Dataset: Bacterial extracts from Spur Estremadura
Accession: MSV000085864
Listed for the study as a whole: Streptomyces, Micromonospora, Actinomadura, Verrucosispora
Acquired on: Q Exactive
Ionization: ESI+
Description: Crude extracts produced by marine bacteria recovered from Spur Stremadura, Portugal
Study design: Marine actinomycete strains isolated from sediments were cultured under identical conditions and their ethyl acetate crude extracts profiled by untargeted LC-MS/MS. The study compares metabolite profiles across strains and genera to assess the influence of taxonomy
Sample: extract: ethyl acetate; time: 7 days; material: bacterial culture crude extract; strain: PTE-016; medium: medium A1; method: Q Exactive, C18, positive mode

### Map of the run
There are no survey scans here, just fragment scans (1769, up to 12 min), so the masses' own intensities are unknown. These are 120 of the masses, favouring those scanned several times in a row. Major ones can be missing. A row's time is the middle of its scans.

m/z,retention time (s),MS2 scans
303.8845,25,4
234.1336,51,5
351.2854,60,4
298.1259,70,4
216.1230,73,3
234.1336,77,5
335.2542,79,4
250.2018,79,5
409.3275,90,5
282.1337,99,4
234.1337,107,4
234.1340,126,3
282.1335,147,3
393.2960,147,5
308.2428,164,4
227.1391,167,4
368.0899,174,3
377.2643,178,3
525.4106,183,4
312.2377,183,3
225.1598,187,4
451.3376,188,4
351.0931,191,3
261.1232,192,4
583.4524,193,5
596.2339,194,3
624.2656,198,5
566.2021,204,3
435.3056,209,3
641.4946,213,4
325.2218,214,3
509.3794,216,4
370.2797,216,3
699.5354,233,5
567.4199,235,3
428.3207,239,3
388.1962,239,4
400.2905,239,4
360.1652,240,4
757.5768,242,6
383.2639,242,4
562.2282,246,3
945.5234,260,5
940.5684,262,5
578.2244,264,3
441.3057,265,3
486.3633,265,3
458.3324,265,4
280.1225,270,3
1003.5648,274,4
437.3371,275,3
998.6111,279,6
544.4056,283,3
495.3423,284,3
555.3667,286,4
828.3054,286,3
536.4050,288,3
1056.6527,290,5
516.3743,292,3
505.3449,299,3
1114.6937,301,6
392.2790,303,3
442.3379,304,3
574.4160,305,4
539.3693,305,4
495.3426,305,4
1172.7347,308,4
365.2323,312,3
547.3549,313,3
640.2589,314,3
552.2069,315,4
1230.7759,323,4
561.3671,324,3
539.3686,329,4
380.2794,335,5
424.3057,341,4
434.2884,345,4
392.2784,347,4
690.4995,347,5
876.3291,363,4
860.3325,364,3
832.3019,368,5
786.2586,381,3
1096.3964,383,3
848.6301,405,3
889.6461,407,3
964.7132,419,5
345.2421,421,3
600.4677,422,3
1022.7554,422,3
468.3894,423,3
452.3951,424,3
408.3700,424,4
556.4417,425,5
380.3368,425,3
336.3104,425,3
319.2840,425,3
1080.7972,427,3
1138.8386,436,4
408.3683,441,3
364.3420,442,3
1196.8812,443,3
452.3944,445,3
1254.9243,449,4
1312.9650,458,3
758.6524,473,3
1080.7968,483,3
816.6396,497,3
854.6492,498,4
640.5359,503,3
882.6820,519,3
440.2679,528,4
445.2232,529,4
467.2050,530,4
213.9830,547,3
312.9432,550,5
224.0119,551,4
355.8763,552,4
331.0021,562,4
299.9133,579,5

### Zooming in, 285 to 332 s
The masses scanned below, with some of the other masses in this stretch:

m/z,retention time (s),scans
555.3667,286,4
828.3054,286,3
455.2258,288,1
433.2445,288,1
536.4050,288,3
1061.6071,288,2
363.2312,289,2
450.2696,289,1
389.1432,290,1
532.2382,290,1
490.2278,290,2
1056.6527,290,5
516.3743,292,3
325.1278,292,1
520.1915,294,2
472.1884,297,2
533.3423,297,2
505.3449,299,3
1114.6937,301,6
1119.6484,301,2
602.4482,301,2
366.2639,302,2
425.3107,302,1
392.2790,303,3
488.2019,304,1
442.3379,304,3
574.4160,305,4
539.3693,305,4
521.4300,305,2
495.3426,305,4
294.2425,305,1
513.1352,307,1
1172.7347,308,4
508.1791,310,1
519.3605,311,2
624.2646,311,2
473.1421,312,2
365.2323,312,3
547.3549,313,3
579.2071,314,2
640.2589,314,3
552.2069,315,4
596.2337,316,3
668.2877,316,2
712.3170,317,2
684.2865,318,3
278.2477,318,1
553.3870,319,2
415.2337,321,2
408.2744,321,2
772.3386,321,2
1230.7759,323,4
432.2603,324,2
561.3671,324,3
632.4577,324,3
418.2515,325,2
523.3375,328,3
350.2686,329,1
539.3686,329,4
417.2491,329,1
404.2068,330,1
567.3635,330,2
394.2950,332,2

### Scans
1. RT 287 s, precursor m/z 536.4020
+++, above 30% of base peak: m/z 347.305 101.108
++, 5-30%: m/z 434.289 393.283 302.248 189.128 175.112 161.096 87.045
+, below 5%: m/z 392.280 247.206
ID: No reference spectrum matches. No confident formula. Low-mass fragments fit 101.108 C5H13N2+, 87.045 C4H7O2+.

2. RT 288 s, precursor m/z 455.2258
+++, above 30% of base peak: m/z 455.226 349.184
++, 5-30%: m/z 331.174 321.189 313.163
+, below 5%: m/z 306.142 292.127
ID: [M+Na]+ of C22H32N4O5; a weak lead is CC(C)CC1NC(=O)C(C)N(C)C(=O)CNC(=O)C(C(O)c2ccccc2)N(C)C1=O or something close to it. Estimated probability 0.51.
Peaks:
m/z 292.127 C12H19N3NaO4+ (loss of C10H13NO)
m/z 306.142 C13H21N3NaO4+ (loss of C9H11NO)
m/z 313.163 C15H22N4NaO2+ (loss of C7H10O3)
m/z 321.189 C14H26N4NaO3+ (loss of C8H6O2)
m/z 331.174 C15H24N4NaO3+ (loss of C7H8O2)
m/z 349.184 C15H26N4NaO4+ (loss of C7H6O)
m/z 455.226 C22H32N4NaO5+ precursor

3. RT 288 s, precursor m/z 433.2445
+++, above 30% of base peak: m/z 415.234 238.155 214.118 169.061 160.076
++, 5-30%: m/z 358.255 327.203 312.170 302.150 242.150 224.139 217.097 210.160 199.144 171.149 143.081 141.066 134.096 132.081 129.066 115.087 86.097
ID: Appears at about the same time as scan 2, and together they fit one molecule, C22H32N4O5, as [M+Na]+ there and [M+H]+ here. [M+H]+ of C22H32N4O5; a weak lead is CC(C)CC1NC(=O)C(C)N(C)C(=O)CNC(=O)C(C(O)c2ccccc2)N(C)C1=O or something close to it. Estimated probability 0.64. Likely class: Carboxylic acids and derivatives.
Peaks:
m/z 86.097 C5H12N+
m/z 115.087 C5H11N2O+
m/z 129.066 C5H9N2O2+
m/z 132.081 C9H10N+
m/z 134.096 C9H12N+
m/z 141.066 C6H9N2O2+
m/z 143.081 C6H11N2O2+
m/z 160.076 C10H10NO+
m/z 169.061 C7H9N2O3+
m/z 171.149 C9H19N2O+
m/z 199.144 C10H19N2O2+
m/z 210.160 C11H20N3O+
m/z 214.118 C9H16N3O3+
m/z 217.097 C12H13N2O2+
m/z 224.139 C11H18N3O2+
m/z 238.155 C12H20N3O2+ (loss of C10H13NO3)
m/z 242.150 C11H20N3O3+ (loss of C11H13NO2)
m/z 302.150 C16H20N3O3+ (loss of C6H13NO2)
m/z 312.170 C18H22N3O2+ (loss of C4H11NO3)
m/z 327.203 C15H27N4O4+ (loss of C7H6O)
m/z 415.234 C22H31N4O4+ (loss of H2O)

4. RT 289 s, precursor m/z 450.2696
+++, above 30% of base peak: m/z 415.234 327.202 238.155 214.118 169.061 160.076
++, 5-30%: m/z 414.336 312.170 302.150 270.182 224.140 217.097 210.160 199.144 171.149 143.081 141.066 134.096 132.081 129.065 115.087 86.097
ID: Comes out with scan 2, and together they fit one molecule, C22H32N4O5, as [M+Na]+ there and [M+NH4]+ here. [M+NH4]+ of C22H32N4O5; a weak lead is CC(C)CC1NC(=O)C(C)N(C)C(=O)CNC(=O)C(C(O)c2ccccc2)N(C)C1=O or something close to it. Estimated probability 0.51.
Peaks:
m/z 86.097 C5H12N+
m/z 115.087 C5H11N2O+
m/z 129.065 C5H9N2O2+
m/z 132.081 C9H10N+
m/z 134.096 C9H12N+
m/z 141.066 C6H9N2O2+
m/z 143.081 C6H11N2O2+
m/z 160.076 C10H10NO+
m/z 169.061 C7H9N2O3+
m/z 171.149 C9H19N2O+
m/z 199.144 C10H19N2O2+
m/z 210.160 C11H20N3O+
m/z 214.118 C9H16N3O3+
m/z 217.097 C12H13N2O2+
m/z 224.140 C11H18N3O2+
m/z 238.155 C12H20N3O2+
m/z 270.182 C13H24N3O3+ (loss of C9H12N2O2)
m/z 302.150 C16H20N3O3+ (loss of C6H16N2O2)
m/z 327.202 C15H27N4O4+ (loss of C7H9NO)
m/z 415.234 C22H31N4O4+ (loss of H2O + NH3)
Possible structures for C22H32N4O5 [M+NH4]+ (probability):
CC(C)CC1NC(=O)C(C)N(C)C(=O)CNC(=O)C(C(O)c2ccccc2)N(C)C1=O, p=35%
none of these, p=65%

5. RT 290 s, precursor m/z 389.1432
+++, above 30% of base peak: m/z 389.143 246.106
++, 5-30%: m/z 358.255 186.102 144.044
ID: C22H21N4OS+; most likely C22H20N4OS as [M+H]+. No structure assigned. Estimated probability 0.98.
Peaks:
m/z 144.044 C9H6NO+
m/z 186.102 C11H12N3+
m/z 246.106 C13H16N3S+ (loss of C9H5NO)
m/z 389.143 C22H21N4OS+ precursor
Possible structures for C22H20N4OS [M+H]+ (probability):
Cc1ccc(-n2nc3c(c2NC(=O)c2c[nH]c4ccccc24)CSC3)cc1C, p=13%
Cc1ccc(-n2nc3c(c2NC(=O)c2c[nH]c4ccccc24)CSC3)c(C)c1, p=12%
none of these, p=75%

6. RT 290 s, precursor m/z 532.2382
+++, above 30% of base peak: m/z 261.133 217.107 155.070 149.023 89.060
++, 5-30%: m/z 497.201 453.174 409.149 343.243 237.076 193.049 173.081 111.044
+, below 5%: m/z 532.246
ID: C24H38NO12+; most likely C24H34O12 as [M+NH4]+. No structure assigned. Estimated probability 0.94.
Peaks:
m/z 89.060 C4H9O2+
m/z 111.044 C6H7O2+
m/z 149.023 C8H5O3+
m/z 155.070 C8H11O3+
m/z 173.081 C8H13O4+
m/z 193.049 C10H9O4+
m/z 217.107 C10H17O5+
m/z 237.076 C12H13O5+
m/z 261.133 C12H21O6+
m/z 453.174 C22H29O10+
m/z 497.201 C24H33O11+ (loss of H2O + NH3)

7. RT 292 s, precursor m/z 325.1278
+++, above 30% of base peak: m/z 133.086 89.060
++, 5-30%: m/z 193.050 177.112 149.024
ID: Ion formula C16H21O7+; adduct and structure open. Estimated probability 0.96. Likely class: Benzene and substituted derivatives.
Peaks:
m/z 89.060 C4H9O2+
m/z 133.086 C6H13O3+ (loss of C10H8O4)
m/z 149.024 C8H5O3+ (loss of C8H16O4)
m/z 177.112 C8H17O4+ (loss of C8H4O3)
m/z 193.050 C10H9O4+ (loss of C6H12O3)

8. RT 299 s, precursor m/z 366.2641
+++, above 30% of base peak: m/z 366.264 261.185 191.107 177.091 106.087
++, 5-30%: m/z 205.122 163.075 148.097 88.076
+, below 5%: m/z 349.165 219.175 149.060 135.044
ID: Ion formula C21H36NO4+; adduct and structure open. Estimated probability 0.99.
Peaks:
m/z 88.076 C4H10NO+
m/z 106.087 C4H12NO2+
m/z 135.044 C8H7O2+
m/z 148.097 C6H14NO3+
m/z 149.060 C9H9O2+
m/z 163.075 C10H11O2+
m/z 177.091 C11H13O2+ (loss of C10H23NO2)
m/z 191.107 C12H15O2+ (loss of C9H21NO2)
m/z 205.122 C13H17O2+ (loss of C8H19NO2)
m/z 219.175 C15H23O+ (loss of C6H13NO3)
m/z 261.185 C17H25O2+ (loss of C4H11NO2)
m/z 366.264 C21H36NO4+ precursor

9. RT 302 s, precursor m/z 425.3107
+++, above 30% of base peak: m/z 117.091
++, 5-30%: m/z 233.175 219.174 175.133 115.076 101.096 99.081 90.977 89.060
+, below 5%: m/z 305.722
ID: Ion formula C21H45O8+; adduct and structure open. Estimated probability 1.00. Likely class: Organooxygen compounds.
Peaks:
m/z 89.060 C4H9O2+
m/z 99.081 C6H11O+
m/z 101.096 C6H13O+
m/z 115.076 C6H11O2+
m/z 117.091 C6H13O2+
m/z 175.133 C9H19O3+
m/z 219.174 C15H23O+
m/z 233.175 C12H25O4+ (loss of C9H20O4)

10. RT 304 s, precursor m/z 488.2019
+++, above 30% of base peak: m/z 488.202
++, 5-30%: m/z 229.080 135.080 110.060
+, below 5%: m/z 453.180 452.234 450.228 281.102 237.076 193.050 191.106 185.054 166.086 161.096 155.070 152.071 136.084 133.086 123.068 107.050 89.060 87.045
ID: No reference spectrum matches. No confident formula. Low-mass fragments fit 155.070 C8H11O3+, 152.071 C8H10NO2+, 135.080 C9H11O+, 133.086 C6H13O3+, 110.060 C6H8NO+, 107.050 C7H7O+, 89.060 C4H9O2+.

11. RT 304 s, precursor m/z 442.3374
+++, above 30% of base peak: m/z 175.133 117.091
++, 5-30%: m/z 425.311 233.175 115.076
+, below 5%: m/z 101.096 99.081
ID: [M+NH4]+ of C21H44O8, probably PPG (7), CC(O)COC(C)COC(C)COC(C)COC(C)COC(C)COC(C)CO. Estimated probability 0.76. Likely class: Organooxygen compounds.
Peaks:
m/z 99.081 C6H11O+
m/z 101.096 C6H13O+
m/z 115.076 C6H11O2+
m/z 117.091 C6H13O2+
m/z 175.133 C9H19O3+
m/z 233.175 C12H25O4+
m/z 425.311 C21H45O8+ (loss of NH3)
Possible structures for C21H44O8 [M+NH4]+ (probability):
PPG (7), CC(O)COC(C)COC(C)COC(C)COC(C)COC(C)COC(C)CO, p=76%
CC(O)COCC(C)OCC(C)OCC(C)OCC(C)OCC(C)OCC(C)O, p=4%
none of these, p=20%

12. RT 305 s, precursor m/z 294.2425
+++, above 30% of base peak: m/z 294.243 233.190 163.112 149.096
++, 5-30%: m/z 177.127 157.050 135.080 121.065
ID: Ion formula C18H32NO2+; adduct and structure open. Estimated probability 1.00.
Peaks:
m/z 121.065 C8H9O+ (loss of C10H23NO)
m/z 135.080 C9H11O+ (loss of C9H21NO)
m/z 149.096 C10H13O+ (loss of C8H19NO)
m/z 163.112 C11H15O+ (loss of C7H17NO)
m/z 177.127 C12H17O+ (loss of C6H15NO)
m/z 233.190 C16H25O+ (loss of C2H7NO)
m/z 294.243 C18H32NO2+ precursor

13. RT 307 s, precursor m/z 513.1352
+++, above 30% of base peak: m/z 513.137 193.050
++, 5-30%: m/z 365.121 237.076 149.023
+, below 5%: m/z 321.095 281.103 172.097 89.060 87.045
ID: C24H26NaO11+; most likely C24H26O11 as [M+Na]+. No structure assigned. Estimated probability 0.98.
Peaks:
m/z 87.045 C4H7O2+
m/z 89.060 C4H9O2+
m/z 149.023 C8H5O3+
m/z 193.050 C10H9O4+
m/z 237.076 C12H13O5+
m/z 281.103 C14H17O6+
m/z 321.095 C14H18NaO7+ (loss of C10H8O4)
m/z 365.121 C16H22NaO8+ (loss of C8H4O3)
m/z 513.137 C24H26NaO11+ precursor

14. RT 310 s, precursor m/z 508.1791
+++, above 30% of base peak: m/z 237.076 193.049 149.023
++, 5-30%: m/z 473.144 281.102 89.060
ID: Elutes with scan 13, and the two masses fit one molecule, C24H26O11, as [M+Na]+ there and [M+NH4]+ here. That would make the ion C24H30NO11+.
Peaks:
m/z 89.060 C4H9O2+
m/z 149.023 C8H5O3+
m/z 193.049 C10H9O4+
m/z 237.076 C12H13O5+
m/z 281.102 C14H17O6+
m/z 473.144 C24H25O10+ (loss of H2O + NH3)

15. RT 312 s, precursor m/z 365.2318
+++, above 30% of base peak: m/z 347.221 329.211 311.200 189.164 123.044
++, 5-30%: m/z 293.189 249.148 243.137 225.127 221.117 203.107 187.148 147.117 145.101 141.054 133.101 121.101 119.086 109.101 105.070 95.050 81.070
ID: Ion formula C21H33O5+; adduct and structure open. Estimated probability 1.00.
Peaks:
m/z 81.070 C6H9+
m/z 95.050 C6H7O+
m/z 105.070 C8H9+
m/z 109.101 C8H13+
m/z 119.086 C9H11+
m/z 121.101 C9H13+
m/z 123.044 C7H7O2+
m/z 133.101 C10H13+
m/z 141.054 C7H9O3+
m/z 145.101 C11H13+
m/z 147.117 C11H15+
m/z 187.148 C14H19+ (loss of C7H14O5)
m/z 189.164 C14H21+ (loss of C7H12O5)
m/z 203.107 C13H15O2+ (loss of C8H18O3)
m/z 221.117 C13H17O3+ (loss of C8H16O2)
m/z 249.148 C15H21O3+ (loss of C6H12O2)
m/z 293.189 C21H25O+
m/z 311.200 C21H27O2+ (loss of 3 H2O)
m/z 329.211 C21H29O3+ (loss of 2 H2O)
m/z 347.221 C21H31O4+ (loss of H2O)

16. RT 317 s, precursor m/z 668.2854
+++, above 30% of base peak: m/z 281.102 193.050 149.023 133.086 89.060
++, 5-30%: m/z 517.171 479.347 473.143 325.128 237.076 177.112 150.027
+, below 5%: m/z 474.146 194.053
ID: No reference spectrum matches. No confident formula. Low-mass fragments fit 133.086 C6H13O3+, 89.060 C4H9O2+.

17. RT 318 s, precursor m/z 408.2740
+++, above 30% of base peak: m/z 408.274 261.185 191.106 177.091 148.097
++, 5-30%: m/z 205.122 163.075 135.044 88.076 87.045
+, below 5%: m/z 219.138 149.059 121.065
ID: Tentative composition C23H38NO5+. Estimated probability 0.82.
Peaks:
m/z 87.045 C4H7O2+
m/z 88.076 C4H10NO+
m/z 121.065 C8H9O+
m/z 135.044 C8H7O2+
m/z 148.097 C6H14NO3+
m/z 149.059 C9H9O2+
m/z 163.075 C10H11O2+
m/z 177.091 C11H13O2+
m/z 191.106 C12H15O2+
m/z 205.122 C13H17O2+
m/z 219.138 C14H19O2+ (loss of C9H19NO3)
m/z 261.185 C17H25O2+ (loss of C6H13NO3)
m/z 408.274 C23H38NO5+ precursor

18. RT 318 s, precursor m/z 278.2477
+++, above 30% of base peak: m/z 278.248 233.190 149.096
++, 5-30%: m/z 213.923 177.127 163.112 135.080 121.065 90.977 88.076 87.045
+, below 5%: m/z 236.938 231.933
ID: Ion formula C18H32NO+; adduct and structure open. Estimated probability 0.96.
Peaks:
m/z 88.076 C4H10NO+ (loss of C14H22)
m/z 121.065 C8H9O+ (loss of C10H23N)
m/z 135.080 C9H11O+ (loss of C9H21N)
m/z 149.096 C10H13O+ (loss of C8H19N)
m/z 163.112 C11H15O+ (loss of C7H17N)
m/z 177.127 C12H17O+ (loss of C6H15N)
m/z 233.190 C16H25O+ (loss of C2H7N)
m/z 278.248 C18H32NO+ precursor

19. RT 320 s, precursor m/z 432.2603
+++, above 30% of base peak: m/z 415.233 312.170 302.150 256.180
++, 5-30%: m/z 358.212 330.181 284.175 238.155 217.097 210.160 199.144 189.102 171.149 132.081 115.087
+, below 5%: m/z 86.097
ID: [M+NH4]+ of C22H30N4O4; a weak lead is Tentoxin, CC(C)CC1NC(=O)C(C)N(C)C(=O)CNC(=O)C(=Cc2ccccc2)N(C)C1=O or something close to it. Estimated probability 0.63. Likely class: Carboxylic acids and derivatives.
Peaks:
m/z 86.097 C5H12N+
m/z 115.087 C5H11N2O+
m/z 132.081 C9H10N+
m/z 171.149 C9H19N2O+
m/z 189.102 C11H13N2O+
m/z 199.144 C10H19N2O2+
m/z 210.160 C11H20N3O+
m/z 217.097 C12H13N2O2+
m/z 238.155 C12H20N3O2+ (loss of C10H14N2O2)
m/z 256.180 C16H22N3+ (loss of C6H12N2O4)
m/z 284.175 C17H22N3O+ (loss of C5H12N2O3)
m/z 302.150 C16H20N3O3+ (loss of C6H14N2O)
m/z 312.170 C18H22N3O2+ (loss of C4H12N2O2)
m/z 330.181 C18H24N3O3+ (loss of C4H10N2O)
m/z 358.212 C20H28N3O3+ (loss of C2H6N2O)
m/z 415.233 C22H31N4O4+ (loss of NH3)

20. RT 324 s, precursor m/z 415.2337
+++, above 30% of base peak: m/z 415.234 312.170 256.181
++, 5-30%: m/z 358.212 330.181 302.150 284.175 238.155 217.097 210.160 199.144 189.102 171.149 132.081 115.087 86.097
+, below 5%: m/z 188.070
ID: Elutes with scan 19, and together they fit one molecule, C22H30N4O4, as [M+NH4]+ there and [M+H]+ here. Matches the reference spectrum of Tentoxin. Formula C22H30N4O4, ion [M+H]+, structure CC(C)CC1NC(=O)C(C)N(C)C(=O)CNC(=O)C(=Cc2ccccc2)N(C)C1=O. Regioisomers cannot be ruled out by MS2. Compound class: Organic acids and derivatives / Carboxylic acids and derivatives.
Peaks:
m/z 86.097 C5H12N+
m/z 115.087 C5H11N2O+
m/z 132.081 C9H10N+
m/z 171.149 C9H19N2O+
m/z 188.070 C11H10NO2+
m/z 189.102 C11H13N2O+
m/z 199.144 C10H19N2O2+
m/z 210.160 C11H20N3O+
m/z 217.097 C12H13N2O2+ (loss of C10H18N2O2)
m/z 238.155 C12H20N3O2+ (loss of C10H11NO2)
m/z 256.181 C16H22N3+ (loss of C6H9NO4)
m/z 284.175 C17H22N3O+ (loss of C5H9NO3)
m/z 302.150 C16H20N3O3+ (loss of C6H11NO)
m/z 312.170 C18H22N3O2+ (loss of C4H9NO2)
m/z 330.181 C18H24N3O3+ (loss of C4H7NO)
m/z 358.212 C20H28N3O3+ (loss of C2H3NO)
m/z 415.234 C22H31N4O4+ precursor

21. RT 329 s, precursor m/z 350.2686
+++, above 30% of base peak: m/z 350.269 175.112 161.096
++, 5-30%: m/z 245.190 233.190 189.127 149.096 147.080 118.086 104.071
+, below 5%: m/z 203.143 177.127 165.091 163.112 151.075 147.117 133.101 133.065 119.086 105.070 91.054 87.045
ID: Tentative composition C21H36NO3+. Estimated probability 0.88.
Peaks:
m/z 87.045 C4H7O2+
m/z 91.054 C7H7+
m/z 104.071 C4H10NO2+
m/z 105.070 C8H9+
m/z 118.086 C5H12NO2+
m/z 119.086 C9H11+
m/z 133.065 C9H9O+
m/z 133.101 C10H13+
m/z 147.080 C10H11O+
m/z 147.117 C11H15+
m/z 149.096 C10H13O+
m/z 151.075 C9H11O2+ (loss of C12H25NO)
m/z 161.096 C11H13O+ (loss of C10H23NO2)
m/z 163.112 C11H15O+ (loss of C10H21NO2)
m/z 165.091 C10H13O2+ (loss of C11H23NO)
m/z 175.112 C12H15O+ (loss of C9H21NO2)
m/z 177.127 C12H17O+ (loss of C9H19NO2)
m/z 189.127 C13H17O+ (loss of C8H19NO2)
m/z 203.143 C14H19O+ (loss of C7H17NO2)
m/z 233.190 C16H25O+ (loss of C5H11NO2)
m/z 245.190 C17H25O+ (loss of C4H11NO2)
m/z 350.269 C21H36NO3+ precursor

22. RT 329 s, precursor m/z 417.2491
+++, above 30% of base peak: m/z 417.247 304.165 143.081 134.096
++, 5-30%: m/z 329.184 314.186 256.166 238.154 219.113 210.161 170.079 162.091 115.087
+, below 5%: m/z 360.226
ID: C22H33N4O4+; most likely C22H32N4O4 as [M+H]+. No structure assigned. Estimated probability 0.98. Likely class: Carboxylic acids and derivatives.
Peaks:
m/z 115.087 C5H11N2O+
m/z 134.096 C9H12N+
m/z 143.081 C6H11N2O2+
m/z 162.091 C10H12NO+
m/z 219.113 C12H15N2O2+ (loss of C10H18N2O2)
m/z 238.154 C12H20N3O2+ (loss of C10H13NO2)
m/z 256.166 C12H22N3O3+ (loss of C10H11NO)
m/z 304.165 C16H22N3O3+ (loss of C6H11NO)
m/z 314.186 C18H24N3O2+ (loss of C4H9NO2)
m/z 417.247 C22H33N4O4+ precursor
Possible structures for C22H32N4O4 [M+H]+ (probability):
CC(C)CC1N=C(O)C(C)N(C)C(=O)CN=C(O)C(Cc2ccccc2)N(C)C1=O, p=14%
CC(C)CC1NC(=O)C(Cc2ccccc2)N(C)C(=O)CNC(=O)C(C)N(C)C1=O (in silico), p=3%
none of these, p=83%

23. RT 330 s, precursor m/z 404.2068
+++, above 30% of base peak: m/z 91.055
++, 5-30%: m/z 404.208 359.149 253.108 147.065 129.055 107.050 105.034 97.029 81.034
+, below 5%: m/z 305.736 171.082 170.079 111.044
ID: Ion formula C22H30NO6+; adduct and structure open. Estimated probability 0.94.
Peaks:
m/z 81.034 C5H5O+
m/z 91.055 C7H7+
m/z 97.029 C5H5O2+
m/z 105.034 C7H5O+
m/z 107.050 C7H7O+
m/z 111.044 C6H7O2+
m/z 129.055 C6H9O3+
m/z 147.065 C6H11O4+
m/z 253.108 C13H17O5+ (loss of C9H13NO)
m/z 359.149 C20H23O6+ (loss of C2H7N)
m/z 404.208 C22H30NO6+ precursor

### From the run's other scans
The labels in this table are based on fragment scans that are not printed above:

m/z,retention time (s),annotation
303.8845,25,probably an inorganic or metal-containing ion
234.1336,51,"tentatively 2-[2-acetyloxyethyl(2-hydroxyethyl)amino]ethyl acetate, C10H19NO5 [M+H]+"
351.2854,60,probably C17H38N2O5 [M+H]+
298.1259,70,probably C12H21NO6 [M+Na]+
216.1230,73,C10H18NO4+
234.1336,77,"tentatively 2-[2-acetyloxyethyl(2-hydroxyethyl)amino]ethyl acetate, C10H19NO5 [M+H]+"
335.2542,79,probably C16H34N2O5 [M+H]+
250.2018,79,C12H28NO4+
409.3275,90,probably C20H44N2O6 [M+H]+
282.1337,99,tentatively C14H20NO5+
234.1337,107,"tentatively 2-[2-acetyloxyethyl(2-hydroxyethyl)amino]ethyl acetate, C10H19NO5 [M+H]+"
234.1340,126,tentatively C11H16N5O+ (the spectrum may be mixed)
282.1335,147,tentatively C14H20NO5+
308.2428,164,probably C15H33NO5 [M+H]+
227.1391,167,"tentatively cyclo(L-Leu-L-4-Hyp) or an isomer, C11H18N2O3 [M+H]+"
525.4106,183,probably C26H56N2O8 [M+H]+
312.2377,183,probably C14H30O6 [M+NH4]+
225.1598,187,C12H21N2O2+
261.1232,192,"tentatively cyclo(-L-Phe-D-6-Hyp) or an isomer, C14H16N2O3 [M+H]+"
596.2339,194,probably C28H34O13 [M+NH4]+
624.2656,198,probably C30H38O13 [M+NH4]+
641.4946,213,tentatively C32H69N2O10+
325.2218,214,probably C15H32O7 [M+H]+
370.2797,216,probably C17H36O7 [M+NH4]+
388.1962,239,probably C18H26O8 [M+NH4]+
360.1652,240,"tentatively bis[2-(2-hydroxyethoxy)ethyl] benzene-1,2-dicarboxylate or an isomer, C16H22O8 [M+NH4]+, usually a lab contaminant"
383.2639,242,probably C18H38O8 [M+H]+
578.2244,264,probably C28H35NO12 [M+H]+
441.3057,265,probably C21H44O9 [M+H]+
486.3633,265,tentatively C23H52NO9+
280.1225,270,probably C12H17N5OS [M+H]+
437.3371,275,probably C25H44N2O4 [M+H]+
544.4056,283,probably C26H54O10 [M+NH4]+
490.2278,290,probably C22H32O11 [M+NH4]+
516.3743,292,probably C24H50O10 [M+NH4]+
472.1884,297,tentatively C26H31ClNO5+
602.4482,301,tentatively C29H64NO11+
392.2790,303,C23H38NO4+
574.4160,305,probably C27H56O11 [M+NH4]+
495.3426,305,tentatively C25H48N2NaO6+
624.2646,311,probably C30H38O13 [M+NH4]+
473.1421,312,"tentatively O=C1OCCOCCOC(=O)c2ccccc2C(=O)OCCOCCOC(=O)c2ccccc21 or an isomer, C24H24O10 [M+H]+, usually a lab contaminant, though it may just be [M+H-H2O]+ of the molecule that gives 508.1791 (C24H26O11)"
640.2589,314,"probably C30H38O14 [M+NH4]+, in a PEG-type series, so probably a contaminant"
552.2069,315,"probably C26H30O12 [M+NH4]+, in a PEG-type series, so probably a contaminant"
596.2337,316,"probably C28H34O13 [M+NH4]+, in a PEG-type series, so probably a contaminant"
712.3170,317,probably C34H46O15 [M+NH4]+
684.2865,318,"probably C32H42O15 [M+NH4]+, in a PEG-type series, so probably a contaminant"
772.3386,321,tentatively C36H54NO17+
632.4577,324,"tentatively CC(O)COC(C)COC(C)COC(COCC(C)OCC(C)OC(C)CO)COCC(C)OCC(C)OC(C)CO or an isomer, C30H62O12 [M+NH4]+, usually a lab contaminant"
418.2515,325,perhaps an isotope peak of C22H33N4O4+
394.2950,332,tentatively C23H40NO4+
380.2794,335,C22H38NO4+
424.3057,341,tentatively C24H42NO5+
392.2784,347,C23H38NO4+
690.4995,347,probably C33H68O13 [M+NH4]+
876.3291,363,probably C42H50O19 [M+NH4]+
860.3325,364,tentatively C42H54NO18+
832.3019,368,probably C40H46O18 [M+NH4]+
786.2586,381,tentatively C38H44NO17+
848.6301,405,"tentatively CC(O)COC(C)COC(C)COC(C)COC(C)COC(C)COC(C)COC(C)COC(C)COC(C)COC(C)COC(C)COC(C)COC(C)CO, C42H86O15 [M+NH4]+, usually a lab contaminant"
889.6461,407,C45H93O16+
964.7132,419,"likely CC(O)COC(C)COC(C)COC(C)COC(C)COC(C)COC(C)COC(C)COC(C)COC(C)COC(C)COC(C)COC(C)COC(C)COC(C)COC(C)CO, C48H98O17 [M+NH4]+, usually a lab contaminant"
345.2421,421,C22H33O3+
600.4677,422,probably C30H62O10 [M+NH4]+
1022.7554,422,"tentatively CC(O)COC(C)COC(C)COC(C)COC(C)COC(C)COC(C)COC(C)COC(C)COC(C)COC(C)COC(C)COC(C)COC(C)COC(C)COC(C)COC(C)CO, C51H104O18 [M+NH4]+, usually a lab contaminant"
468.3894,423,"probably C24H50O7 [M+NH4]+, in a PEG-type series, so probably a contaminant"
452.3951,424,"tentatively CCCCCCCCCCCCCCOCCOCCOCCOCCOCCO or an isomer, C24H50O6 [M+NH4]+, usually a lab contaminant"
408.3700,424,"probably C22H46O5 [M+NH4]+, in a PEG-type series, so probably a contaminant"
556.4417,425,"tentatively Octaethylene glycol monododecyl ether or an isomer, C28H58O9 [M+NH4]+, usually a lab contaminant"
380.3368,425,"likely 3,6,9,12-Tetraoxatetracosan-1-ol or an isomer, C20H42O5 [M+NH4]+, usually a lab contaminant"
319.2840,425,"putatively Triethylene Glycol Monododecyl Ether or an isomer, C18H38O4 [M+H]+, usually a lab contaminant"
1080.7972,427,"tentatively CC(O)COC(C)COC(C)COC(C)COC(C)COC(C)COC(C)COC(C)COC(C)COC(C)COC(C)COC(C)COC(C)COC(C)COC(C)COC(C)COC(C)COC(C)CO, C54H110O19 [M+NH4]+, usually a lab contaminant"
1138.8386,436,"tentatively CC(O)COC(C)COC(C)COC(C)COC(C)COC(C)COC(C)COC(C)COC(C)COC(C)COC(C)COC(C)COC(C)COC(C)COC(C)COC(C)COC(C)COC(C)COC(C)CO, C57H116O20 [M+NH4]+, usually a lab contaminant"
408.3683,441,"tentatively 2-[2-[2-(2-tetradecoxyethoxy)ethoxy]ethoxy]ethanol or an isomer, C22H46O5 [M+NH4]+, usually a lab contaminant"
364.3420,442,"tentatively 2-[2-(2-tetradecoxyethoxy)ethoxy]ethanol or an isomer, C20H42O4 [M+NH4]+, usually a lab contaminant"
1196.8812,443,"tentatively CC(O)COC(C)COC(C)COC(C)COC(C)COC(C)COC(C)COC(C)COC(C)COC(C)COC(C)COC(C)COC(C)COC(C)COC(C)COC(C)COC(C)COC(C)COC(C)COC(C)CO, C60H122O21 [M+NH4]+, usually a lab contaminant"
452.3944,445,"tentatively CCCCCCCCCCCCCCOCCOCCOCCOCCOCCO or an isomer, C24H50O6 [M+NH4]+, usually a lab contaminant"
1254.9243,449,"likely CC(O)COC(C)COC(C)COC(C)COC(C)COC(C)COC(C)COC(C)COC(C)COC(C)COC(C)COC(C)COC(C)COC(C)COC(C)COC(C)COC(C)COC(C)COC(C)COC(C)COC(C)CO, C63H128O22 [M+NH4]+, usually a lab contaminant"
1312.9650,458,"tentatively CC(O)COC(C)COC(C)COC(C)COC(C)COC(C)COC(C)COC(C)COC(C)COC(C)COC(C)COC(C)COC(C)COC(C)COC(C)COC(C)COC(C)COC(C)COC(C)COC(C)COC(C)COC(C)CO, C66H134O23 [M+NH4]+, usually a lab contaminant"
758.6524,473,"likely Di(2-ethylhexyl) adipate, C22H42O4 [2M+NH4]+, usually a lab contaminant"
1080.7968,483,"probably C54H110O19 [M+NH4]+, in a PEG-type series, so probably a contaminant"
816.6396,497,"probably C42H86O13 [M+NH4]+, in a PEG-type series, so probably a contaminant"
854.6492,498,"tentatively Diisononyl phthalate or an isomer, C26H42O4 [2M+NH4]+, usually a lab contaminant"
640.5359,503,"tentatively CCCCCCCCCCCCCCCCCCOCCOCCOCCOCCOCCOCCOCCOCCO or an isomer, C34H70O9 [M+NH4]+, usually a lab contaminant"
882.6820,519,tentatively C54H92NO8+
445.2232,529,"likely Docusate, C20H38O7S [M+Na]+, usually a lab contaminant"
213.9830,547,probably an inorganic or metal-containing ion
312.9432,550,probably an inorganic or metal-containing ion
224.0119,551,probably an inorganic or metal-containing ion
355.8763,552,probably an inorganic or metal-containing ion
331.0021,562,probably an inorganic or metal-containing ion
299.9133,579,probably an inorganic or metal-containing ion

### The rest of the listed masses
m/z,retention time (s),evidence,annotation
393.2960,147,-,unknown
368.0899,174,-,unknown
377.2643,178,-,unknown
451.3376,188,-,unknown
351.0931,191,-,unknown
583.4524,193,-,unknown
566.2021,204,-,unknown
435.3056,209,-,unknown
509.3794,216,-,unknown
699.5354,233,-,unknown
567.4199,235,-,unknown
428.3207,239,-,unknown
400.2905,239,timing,probably [M+NH4]+ of the molecule that gives 383.2639 (C18H38O8)
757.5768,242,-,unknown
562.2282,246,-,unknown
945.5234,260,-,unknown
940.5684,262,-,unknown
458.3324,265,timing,probably [M+NH4]+ of the molecule that gives 441.3057 (C21H44O9)
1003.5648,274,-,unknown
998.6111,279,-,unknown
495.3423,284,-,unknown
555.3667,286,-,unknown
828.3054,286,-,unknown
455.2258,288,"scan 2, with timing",probably [M+Na]+ of the molecule that gives 433.2445 (C22H32N4O5)
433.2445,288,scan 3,"tentatively CC(C)CC1NC(=O)C(C)N(C)C(=O)CNC(=O)C(C(O)c2ccccc2)N(C)C1=O or an isomer, C22H32N4O5 [M+H]+"
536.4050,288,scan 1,unknown
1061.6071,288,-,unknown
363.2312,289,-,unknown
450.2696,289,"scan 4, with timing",probably [M+NH4]+ of the molecule that gives 433.2445 (C22H32N4O5)
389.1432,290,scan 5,probably C22H20N4OS [M+H]+
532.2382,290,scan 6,probably C24H34O12 [M+NH4]+
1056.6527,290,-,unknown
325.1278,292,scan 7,C16H21O7+
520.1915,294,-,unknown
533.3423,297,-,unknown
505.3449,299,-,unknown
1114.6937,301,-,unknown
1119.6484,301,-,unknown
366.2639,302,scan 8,C21H36NO4+
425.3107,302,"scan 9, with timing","probably [M+H]+ of the molecule that gives 442.3379 (likely PPG (7)), usually a lab contaminant"
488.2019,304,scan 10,unknown
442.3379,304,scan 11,"likely PPG (7), C21H44O8 [M+NH4]+, usually a lab contaminant"
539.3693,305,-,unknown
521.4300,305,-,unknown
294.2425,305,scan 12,C18H32NO2+
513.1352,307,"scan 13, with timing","probably [M+Na]+ of the molecule that gives 508.1791 (C24H26O11), in a PEG-type series, so probably a contaminant"
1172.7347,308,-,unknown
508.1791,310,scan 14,"probably C24H26O11 [M+NH4]+, in a PEG-type series, so probably a contaminant"
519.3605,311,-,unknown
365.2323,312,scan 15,C21H33O5+
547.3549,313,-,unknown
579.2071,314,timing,"probably [M+H]+ of the molecule that gives 596.2337 (C28H34O13), in a PEG-type series, so probably a contaminant"
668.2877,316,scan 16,unknown
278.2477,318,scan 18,C18H32NO+
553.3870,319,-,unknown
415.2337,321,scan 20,"putatively Tentoxin or an isomer, C22H30N4O4 [M+H]+"
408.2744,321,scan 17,tentatively C23H38NO5+
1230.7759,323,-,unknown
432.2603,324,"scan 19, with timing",probably [M+NH4]+ of the molecule that gives 415.2337 (putatively Tentoxin or an isomer)
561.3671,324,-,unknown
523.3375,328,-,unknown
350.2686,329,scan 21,tentatively C21H36NO3+
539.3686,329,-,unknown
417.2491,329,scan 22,probably C22H32N4O4 [M+H]+
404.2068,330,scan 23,C22H30NO6+
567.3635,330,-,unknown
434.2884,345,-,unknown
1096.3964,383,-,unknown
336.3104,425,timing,"probably [M+NH4]+ of the molecule that gives 319.2840 (putatively Triethylene Glycol Monododecyl Ether or an isomer), usually a lab contaminant"
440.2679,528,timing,"probably [M+NH4]+ of the molecule that gives 445.2232 (likely Docusate), usually a lab contaminant"
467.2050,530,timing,"probably [M+2Na-H]+ of the molecule that gives 445.2232 (likely Docusate), usually a lab contaminant"

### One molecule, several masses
- At 242 s, 2 masses probably come from one molecule, C18H38O8: 383.2639 [M+H]+ and 400.2905 [M+NH4]+.
- At 265 s, 2 masses probably come from one molecule, C21H44O9: 441.3057 [M+H]+ and 458.3324 [M+NH4]+.
- At 288 s, 3 masses probably come from one molecule, tentatively CC(C)CC1NC(=O)C(C)N(C)C(=O)CNC(=O)C(C(O)c2ccccc2)N(C)C1=O or an isomer (C22H32N4O5): 433.2445 [M+H]+, 455.2258 [M+Na]+ and 450.2696 [M+NH4]+.
- At 304 s, 2 masses probably come from one molecule, likely PPG (7) (C21H44O8), usually a lab contaminant: 442.3379 [M+NH4]+ and 425.3107 [M+H]+.
- At 310 s, 2 masses probably come from one molecule, C24H26O11, in a PEG-type series, so probably a contaminant: 508.1791 [M+NH4]+ and 513.1352 [M+Na]+.
- At 316 s, 2 masses probably come from one molecule, C28H34O13, in a PEG-type series, so probably a contaminant: 596.2337 [M+NH4]+ and 579.2071 [M+H]+.
- At 321 s, 2 masses probably come from one molecule, putatively Tentoxin or an isomer (C22H30N4O4): 415.2337 [M+H]+ and 432.2603 [M+NH4]+.
- At 425 s, 2 masses probably come from one molecule, putatively Triethylene Glycol Monododecyl Ether or an isomer (C18H38O4), usually a lab contaminant: 319.2840 [M+H]+ and 336.3104 [M+NH4]+.
- At 529 s, 3 masses probably come from one molecule, likely Docusate (C20H38O7S), usually a lab contaminant: 445.2232 [M+Na]+, 440.2679 [M+NH4]+ and 467.2050 [M+2Na-H]+.